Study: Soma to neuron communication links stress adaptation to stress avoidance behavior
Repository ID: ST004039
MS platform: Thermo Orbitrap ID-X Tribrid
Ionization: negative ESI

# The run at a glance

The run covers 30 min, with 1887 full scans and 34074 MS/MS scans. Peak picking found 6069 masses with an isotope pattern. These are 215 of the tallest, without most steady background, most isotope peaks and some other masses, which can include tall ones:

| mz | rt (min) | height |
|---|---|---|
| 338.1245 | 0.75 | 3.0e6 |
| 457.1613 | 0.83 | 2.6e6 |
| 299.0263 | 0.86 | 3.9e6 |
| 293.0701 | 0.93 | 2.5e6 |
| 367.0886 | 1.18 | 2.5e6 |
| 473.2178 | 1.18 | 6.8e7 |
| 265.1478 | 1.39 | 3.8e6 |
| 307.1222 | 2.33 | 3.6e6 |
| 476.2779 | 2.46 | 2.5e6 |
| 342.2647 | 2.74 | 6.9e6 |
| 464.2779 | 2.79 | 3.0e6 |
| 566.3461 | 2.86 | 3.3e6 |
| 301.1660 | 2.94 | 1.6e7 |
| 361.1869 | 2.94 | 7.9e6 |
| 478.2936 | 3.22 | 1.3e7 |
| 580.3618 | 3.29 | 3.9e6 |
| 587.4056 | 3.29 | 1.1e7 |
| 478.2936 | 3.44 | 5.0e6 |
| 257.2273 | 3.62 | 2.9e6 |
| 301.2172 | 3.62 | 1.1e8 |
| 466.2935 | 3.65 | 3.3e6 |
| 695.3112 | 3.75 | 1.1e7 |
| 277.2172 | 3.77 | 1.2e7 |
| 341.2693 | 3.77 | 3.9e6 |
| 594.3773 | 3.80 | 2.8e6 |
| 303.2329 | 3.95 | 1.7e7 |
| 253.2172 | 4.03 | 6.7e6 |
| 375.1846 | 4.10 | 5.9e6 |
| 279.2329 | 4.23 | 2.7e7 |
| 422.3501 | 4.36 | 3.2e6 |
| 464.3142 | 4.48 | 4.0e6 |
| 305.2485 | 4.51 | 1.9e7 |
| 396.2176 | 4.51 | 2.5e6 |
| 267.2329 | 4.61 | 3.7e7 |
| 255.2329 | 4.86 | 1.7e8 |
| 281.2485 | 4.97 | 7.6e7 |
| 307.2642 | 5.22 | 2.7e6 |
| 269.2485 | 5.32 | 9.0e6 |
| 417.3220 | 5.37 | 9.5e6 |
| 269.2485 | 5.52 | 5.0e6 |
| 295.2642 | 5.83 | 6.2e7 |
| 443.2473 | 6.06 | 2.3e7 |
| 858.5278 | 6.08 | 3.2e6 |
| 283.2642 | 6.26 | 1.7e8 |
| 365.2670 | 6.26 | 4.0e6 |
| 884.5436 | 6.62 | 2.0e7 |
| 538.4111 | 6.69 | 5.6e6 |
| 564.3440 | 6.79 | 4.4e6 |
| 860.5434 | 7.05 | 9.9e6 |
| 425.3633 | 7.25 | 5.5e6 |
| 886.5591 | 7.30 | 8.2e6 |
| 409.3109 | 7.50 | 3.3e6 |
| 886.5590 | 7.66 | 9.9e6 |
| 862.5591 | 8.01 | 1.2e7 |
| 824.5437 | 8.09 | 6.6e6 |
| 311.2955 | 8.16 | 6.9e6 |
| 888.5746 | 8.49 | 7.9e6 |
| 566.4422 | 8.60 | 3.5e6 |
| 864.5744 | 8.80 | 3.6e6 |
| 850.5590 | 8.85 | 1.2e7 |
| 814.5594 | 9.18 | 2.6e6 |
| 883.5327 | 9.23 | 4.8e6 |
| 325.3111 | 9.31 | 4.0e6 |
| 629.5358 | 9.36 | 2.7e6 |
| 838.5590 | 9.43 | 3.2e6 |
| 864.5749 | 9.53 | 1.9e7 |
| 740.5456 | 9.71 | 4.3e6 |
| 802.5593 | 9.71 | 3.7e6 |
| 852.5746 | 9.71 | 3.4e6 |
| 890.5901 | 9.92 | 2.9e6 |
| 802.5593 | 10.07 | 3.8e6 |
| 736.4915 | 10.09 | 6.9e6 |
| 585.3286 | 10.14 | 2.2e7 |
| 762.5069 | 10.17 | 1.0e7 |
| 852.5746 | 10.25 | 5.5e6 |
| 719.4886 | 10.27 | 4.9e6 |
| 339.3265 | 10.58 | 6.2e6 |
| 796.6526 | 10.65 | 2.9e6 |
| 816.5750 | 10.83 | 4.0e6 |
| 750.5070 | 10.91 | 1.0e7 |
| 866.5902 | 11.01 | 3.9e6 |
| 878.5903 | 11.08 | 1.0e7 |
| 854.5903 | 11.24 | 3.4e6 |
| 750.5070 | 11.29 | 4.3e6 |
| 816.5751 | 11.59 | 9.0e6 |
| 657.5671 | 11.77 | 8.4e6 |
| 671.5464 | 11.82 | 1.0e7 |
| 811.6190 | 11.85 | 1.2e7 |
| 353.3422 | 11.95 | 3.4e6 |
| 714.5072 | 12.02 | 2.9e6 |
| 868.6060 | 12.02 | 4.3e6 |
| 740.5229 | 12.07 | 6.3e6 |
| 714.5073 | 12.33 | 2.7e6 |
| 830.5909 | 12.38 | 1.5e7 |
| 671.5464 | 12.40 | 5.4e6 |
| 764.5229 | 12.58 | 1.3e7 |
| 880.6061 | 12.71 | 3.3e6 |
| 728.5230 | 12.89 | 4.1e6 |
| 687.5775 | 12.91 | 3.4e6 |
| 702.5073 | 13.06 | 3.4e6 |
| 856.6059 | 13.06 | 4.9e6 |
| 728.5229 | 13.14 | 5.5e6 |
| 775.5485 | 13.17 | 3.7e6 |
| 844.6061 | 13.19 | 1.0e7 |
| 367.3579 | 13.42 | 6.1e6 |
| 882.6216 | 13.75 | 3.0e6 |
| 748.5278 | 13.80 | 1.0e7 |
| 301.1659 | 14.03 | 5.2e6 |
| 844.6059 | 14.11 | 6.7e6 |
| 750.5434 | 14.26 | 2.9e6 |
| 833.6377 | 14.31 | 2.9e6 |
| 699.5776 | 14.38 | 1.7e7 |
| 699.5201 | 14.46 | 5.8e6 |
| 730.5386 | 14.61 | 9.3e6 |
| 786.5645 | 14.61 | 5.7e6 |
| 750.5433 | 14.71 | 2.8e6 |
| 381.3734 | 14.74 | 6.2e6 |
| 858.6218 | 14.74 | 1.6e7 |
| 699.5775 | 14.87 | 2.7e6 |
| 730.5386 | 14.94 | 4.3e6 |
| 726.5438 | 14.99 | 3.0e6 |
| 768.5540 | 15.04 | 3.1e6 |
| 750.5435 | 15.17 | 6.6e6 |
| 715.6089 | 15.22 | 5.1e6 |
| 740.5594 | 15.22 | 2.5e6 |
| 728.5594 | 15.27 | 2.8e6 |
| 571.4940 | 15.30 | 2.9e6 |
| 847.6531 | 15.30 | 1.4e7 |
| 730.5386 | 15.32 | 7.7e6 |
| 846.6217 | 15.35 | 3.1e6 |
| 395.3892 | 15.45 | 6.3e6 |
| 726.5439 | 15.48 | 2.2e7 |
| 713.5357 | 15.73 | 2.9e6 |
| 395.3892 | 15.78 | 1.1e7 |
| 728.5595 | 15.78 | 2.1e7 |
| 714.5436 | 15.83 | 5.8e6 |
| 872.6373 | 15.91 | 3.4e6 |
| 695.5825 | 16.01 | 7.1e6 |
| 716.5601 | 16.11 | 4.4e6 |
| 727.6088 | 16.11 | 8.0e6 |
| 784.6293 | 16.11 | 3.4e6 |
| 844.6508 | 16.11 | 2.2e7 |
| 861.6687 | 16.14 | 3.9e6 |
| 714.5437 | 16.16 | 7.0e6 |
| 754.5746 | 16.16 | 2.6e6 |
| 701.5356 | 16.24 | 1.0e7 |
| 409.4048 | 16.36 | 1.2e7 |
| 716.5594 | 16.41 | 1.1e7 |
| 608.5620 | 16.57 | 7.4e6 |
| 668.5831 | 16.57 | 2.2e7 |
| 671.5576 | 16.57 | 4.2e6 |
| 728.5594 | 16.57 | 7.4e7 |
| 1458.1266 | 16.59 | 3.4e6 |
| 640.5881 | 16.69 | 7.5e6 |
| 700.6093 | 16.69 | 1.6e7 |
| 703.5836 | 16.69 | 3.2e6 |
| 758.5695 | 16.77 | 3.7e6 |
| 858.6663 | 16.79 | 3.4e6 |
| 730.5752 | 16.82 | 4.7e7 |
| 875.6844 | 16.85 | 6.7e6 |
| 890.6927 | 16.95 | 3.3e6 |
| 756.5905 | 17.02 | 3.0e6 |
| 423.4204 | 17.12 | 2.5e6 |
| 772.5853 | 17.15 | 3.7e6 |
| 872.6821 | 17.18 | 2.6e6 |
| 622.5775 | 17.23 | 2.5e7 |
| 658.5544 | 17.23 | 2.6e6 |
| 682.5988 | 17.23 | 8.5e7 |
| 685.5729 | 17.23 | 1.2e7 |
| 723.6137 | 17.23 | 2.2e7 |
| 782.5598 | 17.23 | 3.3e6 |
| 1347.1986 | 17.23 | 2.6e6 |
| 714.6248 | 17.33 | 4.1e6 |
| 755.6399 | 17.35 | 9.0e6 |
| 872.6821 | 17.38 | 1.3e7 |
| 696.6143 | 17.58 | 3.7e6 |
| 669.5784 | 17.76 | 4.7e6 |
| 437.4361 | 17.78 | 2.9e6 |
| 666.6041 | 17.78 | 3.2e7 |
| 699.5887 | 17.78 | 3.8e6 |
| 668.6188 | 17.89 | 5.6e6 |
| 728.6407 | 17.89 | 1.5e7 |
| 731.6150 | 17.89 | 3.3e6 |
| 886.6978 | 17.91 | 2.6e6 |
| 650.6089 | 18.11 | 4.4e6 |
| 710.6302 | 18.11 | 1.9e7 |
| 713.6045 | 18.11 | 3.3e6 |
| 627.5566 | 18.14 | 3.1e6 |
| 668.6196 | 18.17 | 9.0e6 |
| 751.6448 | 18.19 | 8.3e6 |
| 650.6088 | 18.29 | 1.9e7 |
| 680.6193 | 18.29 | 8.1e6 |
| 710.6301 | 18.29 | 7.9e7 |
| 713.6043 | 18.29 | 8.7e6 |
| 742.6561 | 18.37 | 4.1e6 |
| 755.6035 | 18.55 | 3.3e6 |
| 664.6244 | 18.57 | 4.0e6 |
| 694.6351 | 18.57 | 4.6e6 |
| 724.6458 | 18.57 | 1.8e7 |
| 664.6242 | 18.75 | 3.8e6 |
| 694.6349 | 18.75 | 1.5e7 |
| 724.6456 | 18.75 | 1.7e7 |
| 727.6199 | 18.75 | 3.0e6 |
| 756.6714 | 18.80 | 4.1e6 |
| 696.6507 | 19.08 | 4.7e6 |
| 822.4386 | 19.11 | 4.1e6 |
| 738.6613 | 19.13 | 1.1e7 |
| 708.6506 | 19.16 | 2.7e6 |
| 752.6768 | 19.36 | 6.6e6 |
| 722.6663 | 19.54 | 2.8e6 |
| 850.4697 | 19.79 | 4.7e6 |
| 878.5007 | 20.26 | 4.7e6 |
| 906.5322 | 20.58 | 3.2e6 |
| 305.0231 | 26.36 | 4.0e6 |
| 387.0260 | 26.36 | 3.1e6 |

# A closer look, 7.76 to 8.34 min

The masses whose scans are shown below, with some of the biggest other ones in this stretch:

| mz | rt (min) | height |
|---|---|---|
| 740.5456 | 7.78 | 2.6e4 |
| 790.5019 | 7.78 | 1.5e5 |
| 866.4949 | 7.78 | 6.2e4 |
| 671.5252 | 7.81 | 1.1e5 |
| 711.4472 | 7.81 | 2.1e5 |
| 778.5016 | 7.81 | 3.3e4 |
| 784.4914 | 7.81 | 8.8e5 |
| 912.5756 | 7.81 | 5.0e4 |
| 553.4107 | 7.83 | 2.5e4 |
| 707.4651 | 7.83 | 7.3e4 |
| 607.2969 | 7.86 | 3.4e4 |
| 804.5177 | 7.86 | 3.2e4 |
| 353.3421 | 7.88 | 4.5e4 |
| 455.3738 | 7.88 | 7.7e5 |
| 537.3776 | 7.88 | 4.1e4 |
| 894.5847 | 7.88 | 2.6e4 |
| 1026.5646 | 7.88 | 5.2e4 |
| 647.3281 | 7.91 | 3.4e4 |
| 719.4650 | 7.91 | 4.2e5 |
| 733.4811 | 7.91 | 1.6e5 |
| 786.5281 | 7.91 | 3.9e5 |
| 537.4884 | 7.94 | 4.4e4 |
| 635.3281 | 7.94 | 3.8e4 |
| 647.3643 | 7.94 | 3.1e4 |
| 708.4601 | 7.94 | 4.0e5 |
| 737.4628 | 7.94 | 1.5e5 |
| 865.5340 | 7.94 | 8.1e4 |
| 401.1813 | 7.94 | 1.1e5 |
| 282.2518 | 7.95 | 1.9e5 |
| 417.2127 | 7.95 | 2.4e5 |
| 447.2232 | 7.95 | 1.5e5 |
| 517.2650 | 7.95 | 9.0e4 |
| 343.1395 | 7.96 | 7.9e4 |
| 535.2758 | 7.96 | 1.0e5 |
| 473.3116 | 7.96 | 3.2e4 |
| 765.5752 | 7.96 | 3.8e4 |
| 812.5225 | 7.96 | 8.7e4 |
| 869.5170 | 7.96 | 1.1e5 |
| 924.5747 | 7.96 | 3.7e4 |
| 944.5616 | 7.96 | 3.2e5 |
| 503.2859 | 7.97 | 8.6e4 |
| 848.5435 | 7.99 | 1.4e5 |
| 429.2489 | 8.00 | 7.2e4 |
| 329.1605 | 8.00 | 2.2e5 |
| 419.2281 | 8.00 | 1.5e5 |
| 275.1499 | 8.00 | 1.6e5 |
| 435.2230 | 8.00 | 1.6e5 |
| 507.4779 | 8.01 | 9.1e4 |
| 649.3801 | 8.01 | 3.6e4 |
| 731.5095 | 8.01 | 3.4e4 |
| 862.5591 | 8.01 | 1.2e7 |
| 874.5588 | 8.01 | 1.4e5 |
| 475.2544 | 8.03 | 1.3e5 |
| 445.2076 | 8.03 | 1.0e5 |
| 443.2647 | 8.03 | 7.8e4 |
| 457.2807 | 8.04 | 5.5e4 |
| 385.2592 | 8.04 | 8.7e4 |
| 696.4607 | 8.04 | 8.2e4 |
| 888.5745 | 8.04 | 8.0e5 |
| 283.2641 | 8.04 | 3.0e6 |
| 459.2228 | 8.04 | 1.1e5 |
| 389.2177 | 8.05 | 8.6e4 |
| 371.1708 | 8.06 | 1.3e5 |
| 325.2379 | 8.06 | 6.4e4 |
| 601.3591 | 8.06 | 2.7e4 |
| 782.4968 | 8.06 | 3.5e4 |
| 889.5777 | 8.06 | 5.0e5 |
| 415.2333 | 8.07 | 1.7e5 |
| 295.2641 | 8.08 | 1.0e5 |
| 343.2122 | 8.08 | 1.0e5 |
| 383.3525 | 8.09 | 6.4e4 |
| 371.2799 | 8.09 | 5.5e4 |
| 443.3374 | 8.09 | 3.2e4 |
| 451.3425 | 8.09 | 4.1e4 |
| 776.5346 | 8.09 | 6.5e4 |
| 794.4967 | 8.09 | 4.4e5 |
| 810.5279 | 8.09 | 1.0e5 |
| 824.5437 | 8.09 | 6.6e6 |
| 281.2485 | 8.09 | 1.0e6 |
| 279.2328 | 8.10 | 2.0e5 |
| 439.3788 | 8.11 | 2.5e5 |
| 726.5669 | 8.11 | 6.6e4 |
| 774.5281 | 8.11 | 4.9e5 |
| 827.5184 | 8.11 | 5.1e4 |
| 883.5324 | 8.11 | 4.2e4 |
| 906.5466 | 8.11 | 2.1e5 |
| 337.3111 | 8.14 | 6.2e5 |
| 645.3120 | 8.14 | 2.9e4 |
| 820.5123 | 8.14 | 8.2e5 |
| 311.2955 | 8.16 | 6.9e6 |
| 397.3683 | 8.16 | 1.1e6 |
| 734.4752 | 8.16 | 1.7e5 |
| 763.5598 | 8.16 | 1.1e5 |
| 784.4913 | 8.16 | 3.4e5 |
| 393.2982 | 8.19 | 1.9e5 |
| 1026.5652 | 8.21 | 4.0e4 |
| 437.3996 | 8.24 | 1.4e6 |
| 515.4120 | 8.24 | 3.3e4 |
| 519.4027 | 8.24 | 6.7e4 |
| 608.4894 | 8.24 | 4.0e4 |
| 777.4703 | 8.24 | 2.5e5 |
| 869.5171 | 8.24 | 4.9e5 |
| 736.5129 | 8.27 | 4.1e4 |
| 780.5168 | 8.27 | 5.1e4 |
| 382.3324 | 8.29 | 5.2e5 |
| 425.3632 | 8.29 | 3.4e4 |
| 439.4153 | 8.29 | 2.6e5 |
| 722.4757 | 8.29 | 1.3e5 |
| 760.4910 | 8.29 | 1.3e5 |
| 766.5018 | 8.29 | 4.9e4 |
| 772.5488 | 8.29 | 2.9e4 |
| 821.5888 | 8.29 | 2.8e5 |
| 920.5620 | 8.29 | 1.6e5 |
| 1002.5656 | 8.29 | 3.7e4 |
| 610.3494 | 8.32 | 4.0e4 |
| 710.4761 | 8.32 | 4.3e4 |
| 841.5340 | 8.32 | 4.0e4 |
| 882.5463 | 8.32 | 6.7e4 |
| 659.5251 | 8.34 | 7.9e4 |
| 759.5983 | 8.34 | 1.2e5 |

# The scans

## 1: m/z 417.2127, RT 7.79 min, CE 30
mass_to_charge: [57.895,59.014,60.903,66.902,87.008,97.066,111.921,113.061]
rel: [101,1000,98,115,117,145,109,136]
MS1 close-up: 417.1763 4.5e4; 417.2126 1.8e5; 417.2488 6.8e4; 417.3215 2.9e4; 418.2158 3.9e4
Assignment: Composition C20H33O9-; not identified further. (p = 0.97).
Fragment ions:
- 59.014: C2H3O2-
- 87.008: C3H3O3-
- 97.066: C6H9O-
- 113.061: C6H9O2-

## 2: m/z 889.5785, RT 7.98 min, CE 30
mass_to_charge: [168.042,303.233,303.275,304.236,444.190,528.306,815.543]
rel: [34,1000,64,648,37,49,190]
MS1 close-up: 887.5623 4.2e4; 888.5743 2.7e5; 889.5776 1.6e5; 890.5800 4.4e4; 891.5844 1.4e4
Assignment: Best ion formula, uncertain: C50H83NO10P-. The selected precursor is its M+1 isotope peak. (p = 0.66)

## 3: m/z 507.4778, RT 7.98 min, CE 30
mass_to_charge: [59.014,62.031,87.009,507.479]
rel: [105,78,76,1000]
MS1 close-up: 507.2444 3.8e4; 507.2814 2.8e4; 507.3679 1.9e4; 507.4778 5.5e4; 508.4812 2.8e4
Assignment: Best ion formula, uncertain: C33H63O3-. A better scan would help confirm this. (p = 0.69) The spectrum may be mixed.
Fragment ions:
- 59.014: C2H3O2-
- 87.009: C3H3O3-
- 507.479: C33H63O3- (precursor)

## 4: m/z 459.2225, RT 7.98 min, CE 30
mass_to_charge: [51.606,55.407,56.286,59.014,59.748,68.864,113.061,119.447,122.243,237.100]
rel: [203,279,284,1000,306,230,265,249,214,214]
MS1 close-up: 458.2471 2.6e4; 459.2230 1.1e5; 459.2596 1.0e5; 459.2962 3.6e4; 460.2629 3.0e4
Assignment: Best ion formula, uncertain: C22H35O10-. A better scan would help confirm this. Much of the strong signal is not assigned to this ion. The spectrum may be mixed.

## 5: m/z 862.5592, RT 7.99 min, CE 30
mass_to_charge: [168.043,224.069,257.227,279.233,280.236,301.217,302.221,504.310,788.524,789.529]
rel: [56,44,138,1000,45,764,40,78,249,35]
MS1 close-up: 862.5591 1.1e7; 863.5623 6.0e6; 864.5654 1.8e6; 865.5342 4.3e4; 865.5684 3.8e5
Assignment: Lipid: PC 18:2_20:5 (C46H78NO8P, [M+CH3COO]-).
Fragment ions:
- 168.043: C4H11NO4P-
- 224.069: C7H15NO5P-
- 257.227: C19H29-
- 279.233: C18H31O2-
- 301.217: C20H29O2-
- 504.310: C25H47NO7P-
- 788.524: C45H75NO8P- (loss of C3H6O2)

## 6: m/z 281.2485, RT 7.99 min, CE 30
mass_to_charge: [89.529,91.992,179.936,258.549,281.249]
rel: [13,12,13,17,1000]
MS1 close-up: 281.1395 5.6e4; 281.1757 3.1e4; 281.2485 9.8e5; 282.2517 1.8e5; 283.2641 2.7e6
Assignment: Best ion formula, uncertain: C18H33O2-. A better scan would help confirm this.

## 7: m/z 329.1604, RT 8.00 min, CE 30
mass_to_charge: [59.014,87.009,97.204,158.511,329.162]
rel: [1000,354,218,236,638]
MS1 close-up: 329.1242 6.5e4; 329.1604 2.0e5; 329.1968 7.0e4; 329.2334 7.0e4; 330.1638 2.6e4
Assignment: Composition C16H25O7-; not identified further. A better scan would help confirm this. (p = 0.94) The spectrum may be mixed.
Fragment ions:
- 59.014: C2H3O2-
- 87.009: C3H3O3-
- 329.162: C16H25O7- (precursor)

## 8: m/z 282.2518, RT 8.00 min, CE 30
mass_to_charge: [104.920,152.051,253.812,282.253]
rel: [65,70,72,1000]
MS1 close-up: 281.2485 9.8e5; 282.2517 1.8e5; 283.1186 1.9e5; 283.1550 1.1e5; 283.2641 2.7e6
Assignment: Best ion formula, uncertain: C18H33O2-. The selected precursor is its M+1 isotope peak.

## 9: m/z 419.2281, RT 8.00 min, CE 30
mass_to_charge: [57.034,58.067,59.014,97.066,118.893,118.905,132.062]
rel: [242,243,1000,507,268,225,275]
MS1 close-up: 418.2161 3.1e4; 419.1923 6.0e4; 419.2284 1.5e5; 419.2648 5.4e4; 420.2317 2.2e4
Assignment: Composition C20H35O9-; not identified further. A better scan would help confirm this. (p = 0.92).
Fragment ions:
- 57.034: C3H5O-
- 59.014: C2H3O2-
- 97.066: C6H9O-

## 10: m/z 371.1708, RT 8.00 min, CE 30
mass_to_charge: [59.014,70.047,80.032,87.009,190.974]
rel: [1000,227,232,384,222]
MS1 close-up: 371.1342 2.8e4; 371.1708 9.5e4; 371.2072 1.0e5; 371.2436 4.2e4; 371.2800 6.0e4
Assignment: Best ion formula, uncertain: C18H27O8-. (p = 0.83) The spectrum may be mixed.
Fragment ions:
- 59.014: C2H3O2-
- 87.009: C3H3O3-

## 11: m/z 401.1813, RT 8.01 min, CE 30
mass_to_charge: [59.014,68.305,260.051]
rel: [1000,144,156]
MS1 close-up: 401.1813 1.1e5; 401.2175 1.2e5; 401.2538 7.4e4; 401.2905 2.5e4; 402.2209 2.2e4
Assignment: Composition C19H29O9-; not identified further. A better scan would help confirm this. (p = 0.96) The spectrum may be mixed.
Fragment ions:
- 59.014: C2H3O2-

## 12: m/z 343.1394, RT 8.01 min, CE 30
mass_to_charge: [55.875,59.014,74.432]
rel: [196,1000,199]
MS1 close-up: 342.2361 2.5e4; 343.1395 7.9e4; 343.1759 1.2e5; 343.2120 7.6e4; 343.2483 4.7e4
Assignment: Composition C16H23O8-; not identified further. A better scan would help confirm this. (p = 0.95) The spectrum may be mixed.
Fragment ions:
- 59.014: C2H3O2-

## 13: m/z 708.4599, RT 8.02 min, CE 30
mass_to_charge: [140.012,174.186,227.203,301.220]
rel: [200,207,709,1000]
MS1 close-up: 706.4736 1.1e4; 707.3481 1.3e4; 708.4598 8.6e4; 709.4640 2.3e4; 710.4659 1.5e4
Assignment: Composition C39H67NO8P-; not identified further. (p = 0.91). Class: Glycerophospholipids.
Fragment ions:
- 140.012: C2H7NO4P-
- 174.186: C10H24NO-
- 227.203: C14H27O2-

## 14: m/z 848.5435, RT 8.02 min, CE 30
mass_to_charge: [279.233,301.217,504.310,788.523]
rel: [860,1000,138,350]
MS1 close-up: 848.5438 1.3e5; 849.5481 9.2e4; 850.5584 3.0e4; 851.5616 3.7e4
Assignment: C47H79NO10P-; most likely C46H78NO8P as [M+HCOO]-. No structure assigned. (p = 0.98). Class: Glycerophospholipids.
Fragment ions:
- 279.233: C18H31O2-
- 301.217: C20H29O2-
- 504.310: C25H47NO7P-
- 788.523: C45H75NO8P- (loss of C2H4O2)

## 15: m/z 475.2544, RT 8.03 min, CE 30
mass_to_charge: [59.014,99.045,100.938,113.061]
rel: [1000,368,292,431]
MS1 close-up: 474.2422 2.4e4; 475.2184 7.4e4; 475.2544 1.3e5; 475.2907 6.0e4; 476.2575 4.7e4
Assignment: Composition C23H39O10-; not identified further. A better scan would help confirm this. (p = 0.92) The spectrum may be mixed.
Fragment ions:
- 59.014: C2H3O2-
- 99.045: C5H7O2-
- 113.061: C6H9O2-

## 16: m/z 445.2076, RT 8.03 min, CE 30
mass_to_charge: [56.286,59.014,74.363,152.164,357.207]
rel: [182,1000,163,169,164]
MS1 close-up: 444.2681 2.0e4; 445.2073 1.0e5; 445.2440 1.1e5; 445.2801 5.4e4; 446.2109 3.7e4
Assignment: Best ion formula, uncertain: C21H33O10-. A better scan would help confirm this. (p = 0.88) The spectrum may be mixed.
Fragment ions:
- 59.014: C2H3O2-

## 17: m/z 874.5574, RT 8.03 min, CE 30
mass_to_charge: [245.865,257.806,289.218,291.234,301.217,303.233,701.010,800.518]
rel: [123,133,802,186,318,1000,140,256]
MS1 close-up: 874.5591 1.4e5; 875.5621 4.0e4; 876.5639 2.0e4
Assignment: Tentatively the lipid PC 40:8 (C48H80NO8P, [M+HCOO]-). (p = 0.52).
Fragment ions:
- 289.218: C19H29O2-
- 301.217: C20H29O2-
- 303.233: C20H31O2-

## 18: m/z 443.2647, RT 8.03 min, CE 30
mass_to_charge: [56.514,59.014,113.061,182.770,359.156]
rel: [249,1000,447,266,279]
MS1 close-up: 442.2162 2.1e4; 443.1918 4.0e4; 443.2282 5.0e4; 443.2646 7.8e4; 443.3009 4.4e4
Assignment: Best ion formula, uncertain: C23H39O8-. A better scan would help confirm this. (p = 0.83) The spectrum may be mixed.
Fragment ions:
- 59.014: C2H3O2-
- 113.061: C6H9O2-

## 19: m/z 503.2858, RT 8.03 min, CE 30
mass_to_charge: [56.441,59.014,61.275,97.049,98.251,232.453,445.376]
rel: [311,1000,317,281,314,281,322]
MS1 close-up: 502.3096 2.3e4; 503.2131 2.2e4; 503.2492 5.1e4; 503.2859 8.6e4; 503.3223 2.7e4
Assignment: Best ion formula, uncertain: C25H43O10-. This ion alone may not settle the call. Much of the strong signal is not assigned to this ion. The spectrum may be mixed.

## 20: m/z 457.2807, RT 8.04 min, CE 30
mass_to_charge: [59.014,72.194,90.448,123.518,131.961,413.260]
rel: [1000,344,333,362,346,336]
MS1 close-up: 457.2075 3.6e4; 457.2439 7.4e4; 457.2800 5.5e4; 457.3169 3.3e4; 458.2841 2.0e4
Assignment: Composition C24H41O8-; not identified further. A better scan would help confirm this. Much of the strong signal is not assigned to this ion. The spectrum may be mixed.

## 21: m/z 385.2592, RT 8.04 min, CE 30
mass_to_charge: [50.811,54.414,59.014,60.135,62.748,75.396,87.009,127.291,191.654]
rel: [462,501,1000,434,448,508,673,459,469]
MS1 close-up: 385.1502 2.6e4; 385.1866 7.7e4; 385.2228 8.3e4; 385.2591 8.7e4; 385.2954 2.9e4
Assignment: Best ion formula, uncertain: C21H37O6-. Much of the strong signal is not assigned to this ion. The spectrum may be mixed.

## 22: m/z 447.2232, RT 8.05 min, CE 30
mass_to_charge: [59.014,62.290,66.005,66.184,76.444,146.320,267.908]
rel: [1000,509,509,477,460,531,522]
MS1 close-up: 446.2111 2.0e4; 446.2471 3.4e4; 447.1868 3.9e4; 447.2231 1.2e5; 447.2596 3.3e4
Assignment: Best ion formula, uncertain: C21H35O10-. A better scan would help confirm this. Much of the strong signal is not assigned to this ion.

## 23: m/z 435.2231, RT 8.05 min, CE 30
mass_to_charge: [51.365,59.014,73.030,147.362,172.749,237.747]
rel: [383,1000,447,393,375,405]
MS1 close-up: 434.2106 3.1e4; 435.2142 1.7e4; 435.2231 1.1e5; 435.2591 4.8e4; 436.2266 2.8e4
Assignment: Composition C20H35O10-; not identified further. Much of the strong signal is not assigned to this ion.

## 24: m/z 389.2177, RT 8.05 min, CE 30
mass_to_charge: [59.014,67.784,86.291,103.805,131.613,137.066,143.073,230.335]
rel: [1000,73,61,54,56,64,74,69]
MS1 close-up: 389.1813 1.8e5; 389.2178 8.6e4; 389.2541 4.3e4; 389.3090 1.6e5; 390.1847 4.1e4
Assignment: Best ion formula, uncertain: C19H33O8-. (p = 0.88) The spectrum may be mixed.
Fragment ions:
- 59.014: C2H3O2-

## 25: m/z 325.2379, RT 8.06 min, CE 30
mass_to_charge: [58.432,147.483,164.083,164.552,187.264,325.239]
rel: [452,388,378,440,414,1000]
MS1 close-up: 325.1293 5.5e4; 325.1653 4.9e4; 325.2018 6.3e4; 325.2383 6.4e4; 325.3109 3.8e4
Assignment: Best ion formula, uncertain: C19H33O4-. A better scan would help confirm this. Much of the strong signal is not assigned to this ion. The spectrum may be mixed.

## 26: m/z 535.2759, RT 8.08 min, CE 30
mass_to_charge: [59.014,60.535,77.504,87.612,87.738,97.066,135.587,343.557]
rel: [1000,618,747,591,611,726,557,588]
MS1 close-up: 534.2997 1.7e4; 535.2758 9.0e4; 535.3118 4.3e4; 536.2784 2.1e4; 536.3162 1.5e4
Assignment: Best ion formula, uncertain: C25H43O12-. This ion alone may not settle the call. Much of the strong signal is not assigned to this ion.

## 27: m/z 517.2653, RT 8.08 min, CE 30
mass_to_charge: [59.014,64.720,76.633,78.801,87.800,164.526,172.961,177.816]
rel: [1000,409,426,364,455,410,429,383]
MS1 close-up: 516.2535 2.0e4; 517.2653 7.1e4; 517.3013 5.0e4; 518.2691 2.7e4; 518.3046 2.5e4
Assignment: Best ion formula, uncertain: C25H41O11-. This ion alone may not settle the call. Much of the strong signal is not assigned to this ion. The spectrum may be mixed.

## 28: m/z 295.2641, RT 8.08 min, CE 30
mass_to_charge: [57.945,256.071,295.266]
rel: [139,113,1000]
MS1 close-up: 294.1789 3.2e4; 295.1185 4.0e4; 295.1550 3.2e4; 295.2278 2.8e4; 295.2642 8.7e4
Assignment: Best ion formula, uncertain: C19H35O2-. This ion alone may not settle the call. The spectrum may be mixed.

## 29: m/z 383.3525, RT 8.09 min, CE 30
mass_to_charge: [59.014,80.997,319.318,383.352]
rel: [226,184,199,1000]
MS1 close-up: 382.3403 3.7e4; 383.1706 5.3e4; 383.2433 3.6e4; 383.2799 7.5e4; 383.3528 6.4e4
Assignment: Best ion formula, uncertain: C24H47O3-. The spectrum may be mixed.

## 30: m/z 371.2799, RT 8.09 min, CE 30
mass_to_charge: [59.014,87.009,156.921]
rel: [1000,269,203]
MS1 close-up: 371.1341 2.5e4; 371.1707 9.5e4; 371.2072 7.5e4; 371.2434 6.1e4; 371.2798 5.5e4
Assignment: Best ion formula, uncertain: C21H39O5-. (p = 0.71) The spectrum may be mixed.
Fragment ions:
- 59.014: C2H3O2-
- 87.009: C3H3O3-

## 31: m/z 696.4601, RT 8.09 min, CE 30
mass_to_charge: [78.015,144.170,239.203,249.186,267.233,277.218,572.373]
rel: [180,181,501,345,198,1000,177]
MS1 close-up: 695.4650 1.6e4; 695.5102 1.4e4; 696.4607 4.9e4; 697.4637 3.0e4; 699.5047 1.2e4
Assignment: Best ion formula, uncertain: C38H67NO8P-.
Fragment ions:
- 249.186: C16H25O2-
- 267.233: C17H31O2-
- 277.218: C18H29O2-
- 572.373: C30H55NO7P-

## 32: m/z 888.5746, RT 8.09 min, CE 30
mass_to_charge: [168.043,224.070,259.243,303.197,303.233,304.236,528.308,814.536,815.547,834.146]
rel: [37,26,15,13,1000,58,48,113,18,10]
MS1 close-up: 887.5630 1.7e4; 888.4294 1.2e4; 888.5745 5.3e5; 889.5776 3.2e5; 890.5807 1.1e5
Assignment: phosphatidylcholine; PC 20:4_20:4; C48H80NO8P; [M+CH3COO]-.
Fragment ions:
- 303.233: C20H31O2-

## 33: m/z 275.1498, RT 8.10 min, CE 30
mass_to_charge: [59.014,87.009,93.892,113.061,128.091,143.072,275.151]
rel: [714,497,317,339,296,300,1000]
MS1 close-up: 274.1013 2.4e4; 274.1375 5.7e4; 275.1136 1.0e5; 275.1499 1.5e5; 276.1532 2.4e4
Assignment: Best ion formula, uncertain: C13H23O6-. (p = 0.72).
Fragment ions:
- 59.014: C2H3O2-
- 87.009: C3H3O3-
- 113.061: C6H9O2-
- 275.151: C13H23O6- (precursor)

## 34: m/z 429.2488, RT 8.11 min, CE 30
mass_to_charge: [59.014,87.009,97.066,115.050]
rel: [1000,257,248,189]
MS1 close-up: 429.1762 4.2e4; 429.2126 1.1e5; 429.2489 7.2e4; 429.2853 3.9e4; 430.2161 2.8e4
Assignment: Composition C22H37O8-; not identified further. (p = 0.90).
Fragment ions:
- 59.014: C2H3O2-
- 87.009: C3H3O3-
- 97.066: C6H9O-

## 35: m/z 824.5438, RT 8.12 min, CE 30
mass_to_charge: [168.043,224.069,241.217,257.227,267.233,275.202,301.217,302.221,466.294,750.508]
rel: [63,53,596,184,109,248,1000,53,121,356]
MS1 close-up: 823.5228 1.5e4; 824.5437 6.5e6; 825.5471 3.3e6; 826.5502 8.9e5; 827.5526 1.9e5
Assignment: The fragments point to phosphatidylcholine: PC 15:0_20:5, C43H76NO8P, [M+CH3COO]-.
Fragment ions:
- 168.043: C4H11NO4P-
- 224.069: C7H15NO5P-
- 241.217: C15H29O2-
- 257.227: C19H29-
- 267.233: C17H31O2-
- 275.202: C18H27O2-
- 301.217: C20H29O2-
- 466.294: C22H45NO7P-
- 750.508: C42H73NO8P- (loss of C3H6O2)

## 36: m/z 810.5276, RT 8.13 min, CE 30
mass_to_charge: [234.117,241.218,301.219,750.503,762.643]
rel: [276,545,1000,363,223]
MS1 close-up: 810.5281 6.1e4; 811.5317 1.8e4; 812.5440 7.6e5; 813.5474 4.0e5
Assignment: Best ion formula, uncertain: C44H77NO10P-.
Fragment ions:
- 241.218: C15H29O2-

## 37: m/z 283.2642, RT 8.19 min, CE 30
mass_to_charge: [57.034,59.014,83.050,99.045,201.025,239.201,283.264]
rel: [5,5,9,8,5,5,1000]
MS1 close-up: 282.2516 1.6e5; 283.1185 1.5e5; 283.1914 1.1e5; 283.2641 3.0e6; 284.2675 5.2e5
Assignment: Composition C18H35O2-; not identified further. (p = 1.00). Class: Fatty Acyls.
Fragment ions:
- 57.034: C3H5O-
- 59.014: C2H3O2-
- 83.050: C5H7O-
- 99.045: C5H7O2-
- 239.201: C15H27O2- (loss of C3H8)
- 283.264: C18H35O2- (precursor)

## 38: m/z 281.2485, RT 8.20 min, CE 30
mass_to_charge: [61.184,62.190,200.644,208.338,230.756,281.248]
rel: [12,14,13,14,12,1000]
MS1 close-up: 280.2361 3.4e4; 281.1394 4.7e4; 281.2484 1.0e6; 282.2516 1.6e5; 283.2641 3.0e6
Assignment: Composition C18H33O2-; not identified further. A better scan would help confirm this.

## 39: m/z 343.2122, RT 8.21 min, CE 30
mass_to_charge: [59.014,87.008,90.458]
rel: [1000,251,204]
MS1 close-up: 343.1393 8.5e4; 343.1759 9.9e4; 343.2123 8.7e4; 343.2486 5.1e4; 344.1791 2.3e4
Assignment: Composition C18H31O6-; not identified further. (p = 0.98) The spectrum may be mixed.
Fragment ions:
- 59.014: C2H3O2-
- 87.008: C3H3O3-

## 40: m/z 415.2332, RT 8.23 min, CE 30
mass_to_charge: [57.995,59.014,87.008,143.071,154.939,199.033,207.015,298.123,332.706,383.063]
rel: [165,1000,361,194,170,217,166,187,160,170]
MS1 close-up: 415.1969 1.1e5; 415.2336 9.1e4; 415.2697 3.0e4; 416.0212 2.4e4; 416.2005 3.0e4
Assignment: Best ion formula, uncertain: C21H35O8-. (p = 0.74) The spectrum may be mixed.
Fragment ions:
- 59.014: C2H3O2-
- 87.008: C3H3O3-
- 143.071: C7H11O3-
- 207.015: C6H7O8-

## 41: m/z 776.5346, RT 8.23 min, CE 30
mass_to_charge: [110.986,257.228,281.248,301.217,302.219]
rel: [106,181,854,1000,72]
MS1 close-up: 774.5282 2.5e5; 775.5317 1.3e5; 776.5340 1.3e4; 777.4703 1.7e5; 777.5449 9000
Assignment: Tentatively the lipid PC 32:2 (C40H76NO8P, [M+HCOO]-). The selected precursor is its M+2 isotope peak. (p = 0.61)

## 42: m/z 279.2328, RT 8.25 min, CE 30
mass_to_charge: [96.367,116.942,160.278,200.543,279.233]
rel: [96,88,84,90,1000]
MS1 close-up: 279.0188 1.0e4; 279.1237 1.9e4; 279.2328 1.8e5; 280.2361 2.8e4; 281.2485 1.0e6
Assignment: Composition C18H31O2-; not identified further. May be an in-source fragment.

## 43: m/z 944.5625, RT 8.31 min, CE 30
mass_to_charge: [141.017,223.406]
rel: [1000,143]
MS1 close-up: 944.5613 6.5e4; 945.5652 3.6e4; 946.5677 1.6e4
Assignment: Best ion formula, uncertain: C50H84NNaO12P-. This ion alone may not settle the call. (p = 0.55).
Fragment ions:
- 141.017: C4H6NaO4-

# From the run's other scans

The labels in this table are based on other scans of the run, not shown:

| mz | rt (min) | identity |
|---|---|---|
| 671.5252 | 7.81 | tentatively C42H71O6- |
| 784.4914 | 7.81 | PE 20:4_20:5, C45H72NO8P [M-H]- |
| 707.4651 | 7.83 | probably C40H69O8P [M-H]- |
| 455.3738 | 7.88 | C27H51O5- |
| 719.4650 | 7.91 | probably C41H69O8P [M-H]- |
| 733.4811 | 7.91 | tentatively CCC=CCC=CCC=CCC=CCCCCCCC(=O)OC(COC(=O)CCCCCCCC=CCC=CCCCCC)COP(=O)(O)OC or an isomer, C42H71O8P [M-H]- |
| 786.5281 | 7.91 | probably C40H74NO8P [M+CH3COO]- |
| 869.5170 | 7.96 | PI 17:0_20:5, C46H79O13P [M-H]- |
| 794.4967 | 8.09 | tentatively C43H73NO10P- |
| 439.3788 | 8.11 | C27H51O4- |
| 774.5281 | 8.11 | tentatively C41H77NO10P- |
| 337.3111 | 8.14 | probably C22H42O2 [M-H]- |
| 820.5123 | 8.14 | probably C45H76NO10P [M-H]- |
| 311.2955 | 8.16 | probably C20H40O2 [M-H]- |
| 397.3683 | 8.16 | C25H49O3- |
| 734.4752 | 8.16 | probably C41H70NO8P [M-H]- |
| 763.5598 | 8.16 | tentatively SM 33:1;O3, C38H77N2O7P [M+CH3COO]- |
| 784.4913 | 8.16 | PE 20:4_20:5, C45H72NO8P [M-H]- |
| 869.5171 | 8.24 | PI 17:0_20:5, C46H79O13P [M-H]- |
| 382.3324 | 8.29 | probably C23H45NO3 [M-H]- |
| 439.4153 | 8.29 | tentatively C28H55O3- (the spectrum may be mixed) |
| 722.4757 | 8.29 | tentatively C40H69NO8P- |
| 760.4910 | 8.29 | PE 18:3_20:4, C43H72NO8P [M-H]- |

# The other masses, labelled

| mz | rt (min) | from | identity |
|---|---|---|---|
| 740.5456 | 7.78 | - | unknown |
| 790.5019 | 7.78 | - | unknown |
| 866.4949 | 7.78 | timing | probably [M-H+CH3COONa]- of the molecule that gives 784.4914 (PE 20:4_20:5) |
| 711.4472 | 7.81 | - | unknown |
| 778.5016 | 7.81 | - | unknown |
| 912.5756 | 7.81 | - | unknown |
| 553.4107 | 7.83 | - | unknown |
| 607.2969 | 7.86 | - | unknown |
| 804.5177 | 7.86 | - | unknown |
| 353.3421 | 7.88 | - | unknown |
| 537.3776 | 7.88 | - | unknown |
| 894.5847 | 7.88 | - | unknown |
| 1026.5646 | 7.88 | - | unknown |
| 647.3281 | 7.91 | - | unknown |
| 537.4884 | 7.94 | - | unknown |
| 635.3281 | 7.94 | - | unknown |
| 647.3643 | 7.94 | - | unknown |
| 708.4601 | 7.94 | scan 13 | C39H67NO8P- |
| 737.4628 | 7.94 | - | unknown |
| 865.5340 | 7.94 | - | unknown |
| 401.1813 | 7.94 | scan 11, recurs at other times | probably C19H29O9- (the spectrum may be mixed) (perhaps background, or a peak's tail) |
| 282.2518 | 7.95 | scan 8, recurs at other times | perhaps an isotope peak of C18H33O2- (perhaps background, or a peak's tail) |
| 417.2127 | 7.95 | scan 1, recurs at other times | C20H33O9- (perhaps background, or a peak's tail) |
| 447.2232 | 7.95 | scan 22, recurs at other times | tentatively C21H35O10- (the spectrum may be mixed) (perhaps background, or a peak's tail) |
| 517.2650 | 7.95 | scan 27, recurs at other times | tentatively C25H41O11- (the spectrum may be mixed) (perhaps background, or a peak's tail) |
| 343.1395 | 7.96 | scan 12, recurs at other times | probably C16H23O8- (the spectrum may be mixed) (perhaps background, or a peak's tail) |
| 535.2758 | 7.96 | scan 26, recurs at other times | tentatively C25H43O12- (the spectrum may be mixed) (perhaps background, or a peak's tail) |
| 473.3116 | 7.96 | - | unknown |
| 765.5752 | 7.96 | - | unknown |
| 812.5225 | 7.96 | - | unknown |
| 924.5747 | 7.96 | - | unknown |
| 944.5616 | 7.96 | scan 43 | tentatively C50H84NNaO12P- |
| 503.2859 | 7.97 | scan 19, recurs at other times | tentatively C25H43O10- (the spectrum may be mixed) (perhaps background, or a peak's tail) |
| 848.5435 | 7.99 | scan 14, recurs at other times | probably C46H78NO8P [M+HCOO]- (perhaps background, or a peak's tail) |
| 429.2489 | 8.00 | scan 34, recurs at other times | C22H37O8- (perhaps background, or a peak's tail) |
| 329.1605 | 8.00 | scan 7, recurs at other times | probably C16H25O7- (the spectrum may be mixed) (perhaps background, or a peak's tail) |
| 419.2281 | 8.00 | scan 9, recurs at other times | probably C20H35O9- (perhaps background, or a peak's tail) |
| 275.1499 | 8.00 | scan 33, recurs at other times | tentatively C13H23O6- (perhaps background, or a peak's tail) |
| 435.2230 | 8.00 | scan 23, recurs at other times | probably C20H35O10- (the spectrum may be mixed) (perhaps background, or a peak's tail) |
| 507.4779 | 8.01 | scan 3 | tentatively C33H63O3- (the spectrum may be mixed) |
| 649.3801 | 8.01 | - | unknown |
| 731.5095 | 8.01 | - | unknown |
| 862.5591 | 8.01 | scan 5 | PC 18:2_20:5, C46H78NO8P [M+CH3COO]- |
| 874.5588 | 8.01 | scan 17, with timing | probably [M+HCOO]- of the molecule that gives 888.5745 (PC 20:4_20:4) |
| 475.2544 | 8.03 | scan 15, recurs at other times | probably C23H39O10- (the spectrum may be mixed) (perhaps background, or a peak's tail) |
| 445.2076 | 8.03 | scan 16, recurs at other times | tentatively C21H33O10- (the spectrum may be mixed) (perhaps background, or a peak's tail) |
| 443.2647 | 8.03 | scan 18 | tentatively C23H39O8- (the spectrum may be mixed) |
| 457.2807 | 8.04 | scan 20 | probably C24H41O8- (the spectrum may be mixed) |
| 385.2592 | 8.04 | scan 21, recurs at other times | tentatively C21H37O6- (the spectrum may be mixed) (perhaps background, or a peak's tail) |
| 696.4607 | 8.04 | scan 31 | tentatively C38H67NO8P- |
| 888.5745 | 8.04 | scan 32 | PC 20:4_20:4, C48H80NO8P [M+CH3COO]- |
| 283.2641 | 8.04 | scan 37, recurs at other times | C18H35O2- (perhaps background, or a peak's tail) |
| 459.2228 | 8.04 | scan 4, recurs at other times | tentatively C22H35O10- (the spectrum may be mixed) (perhaps background, or a peak's tail) |
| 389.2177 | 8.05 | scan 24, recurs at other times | tentatively C19H33O8- (the spectrum may be mixed) (perhaps background, or a peak's tail) |
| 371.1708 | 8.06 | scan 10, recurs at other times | tentatively C18H27O8- (the spectrum may be mixed) (perhaps background, or a peak's tail) |
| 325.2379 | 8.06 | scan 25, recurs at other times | tentatively C19H33O4- (the spectrum may be mixed) (perhaps background, or a peak's tail) |
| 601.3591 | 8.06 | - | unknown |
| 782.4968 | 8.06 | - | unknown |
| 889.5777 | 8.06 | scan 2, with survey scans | probably an isotope peak of 888.5745 |
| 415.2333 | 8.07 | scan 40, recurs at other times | tentatively C21H35O8- (the spectrum may be mixed) (perhaps background, or a peak's tail) |
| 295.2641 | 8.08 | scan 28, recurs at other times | tentatively C19H35O2- (the spectrum may be mixed) (perhaps background, or a peak's tail) |
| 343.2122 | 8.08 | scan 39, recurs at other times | C18H31O6- (the spectrum may be mixed) (perhaps background, or a peak's tail) |
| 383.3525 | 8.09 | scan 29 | tentatively C24H47O3- (the spectrum may be mixed) |
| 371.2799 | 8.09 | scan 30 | tentatively C21H39O5- (the spectrum may be mixed) |
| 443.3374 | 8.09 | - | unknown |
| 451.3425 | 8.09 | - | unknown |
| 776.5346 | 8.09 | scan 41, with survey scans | probably an isotope peak of 774.5281 |
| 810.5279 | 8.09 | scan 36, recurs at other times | tentatively C44H77NO10P- (perhaps background, or a peak's tail) |
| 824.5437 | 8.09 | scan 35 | PC 15:0_20:5, C43H76NO8P [M+CH3COO]- |
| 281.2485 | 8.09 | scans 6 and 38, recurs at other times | tentatively C18H33O2- (perhaps background, or a peak's tail) |
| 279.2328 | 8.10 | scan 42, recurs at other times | probably C18H31O2- (perhaps background, or a peak's tail) |
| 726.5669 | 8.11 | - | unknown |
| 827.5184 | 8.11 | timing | probably [M+NO3]- of the molecule that gives 824.5437 (PC 15:0_20:5) |
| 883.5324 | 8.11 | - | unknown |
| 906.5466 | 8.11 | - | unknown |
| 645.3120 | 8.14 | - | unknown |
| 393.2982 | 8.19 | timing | probably [M-H+CH3COONa]- of the molecule that gives 311.2955 (C20H40O2) |
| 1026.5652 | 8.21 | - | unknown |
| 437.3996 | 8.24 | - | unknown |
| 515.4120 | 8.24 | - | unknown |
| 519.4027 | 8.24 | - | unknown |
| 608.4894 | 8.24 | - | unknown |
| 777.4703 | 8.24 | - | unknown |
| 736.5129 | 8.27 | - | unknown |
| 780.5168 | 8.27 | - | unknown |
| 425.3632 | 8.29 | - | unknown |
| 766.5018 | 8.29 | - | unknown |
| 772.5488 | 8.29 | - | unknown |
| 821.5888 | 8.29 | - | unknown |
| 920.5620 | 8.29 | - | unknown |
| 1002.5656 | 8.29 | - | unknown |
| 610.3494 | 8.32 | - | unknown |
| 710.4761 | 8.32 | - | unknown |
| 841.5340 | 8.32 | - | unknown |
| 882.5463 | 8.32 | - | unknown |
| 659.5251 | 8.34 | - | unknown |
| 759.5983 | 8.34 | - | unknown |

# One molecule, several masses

- At 7.81 min, 2 masses probably come from one molecule, PE 20:4_20:5 (C45H72NO8P): 784.4914 [M-H]- and 866.4949 [M-H+CH3COONa]-.
- At 8.04 min, 2 masses probably come from one molecule, PC 20:4_20:4 (C48H80NO8P): 888.5745 [M+CH3COO]- and 874.5588 [M+HCOO]-.
- At 8.09 min, 2 masses probably come from one molecule, PC 15:0_20:5 (C43H76NO8P): 824.5437 [M+CH3COO]- and 827.5184 [M+NO3]-.
- At 8.16 min, 2 masses probably come from one molecule, C20H40O2: 311.2955 [M-H]- and 393.2982 [M-H+CH3COONa]-.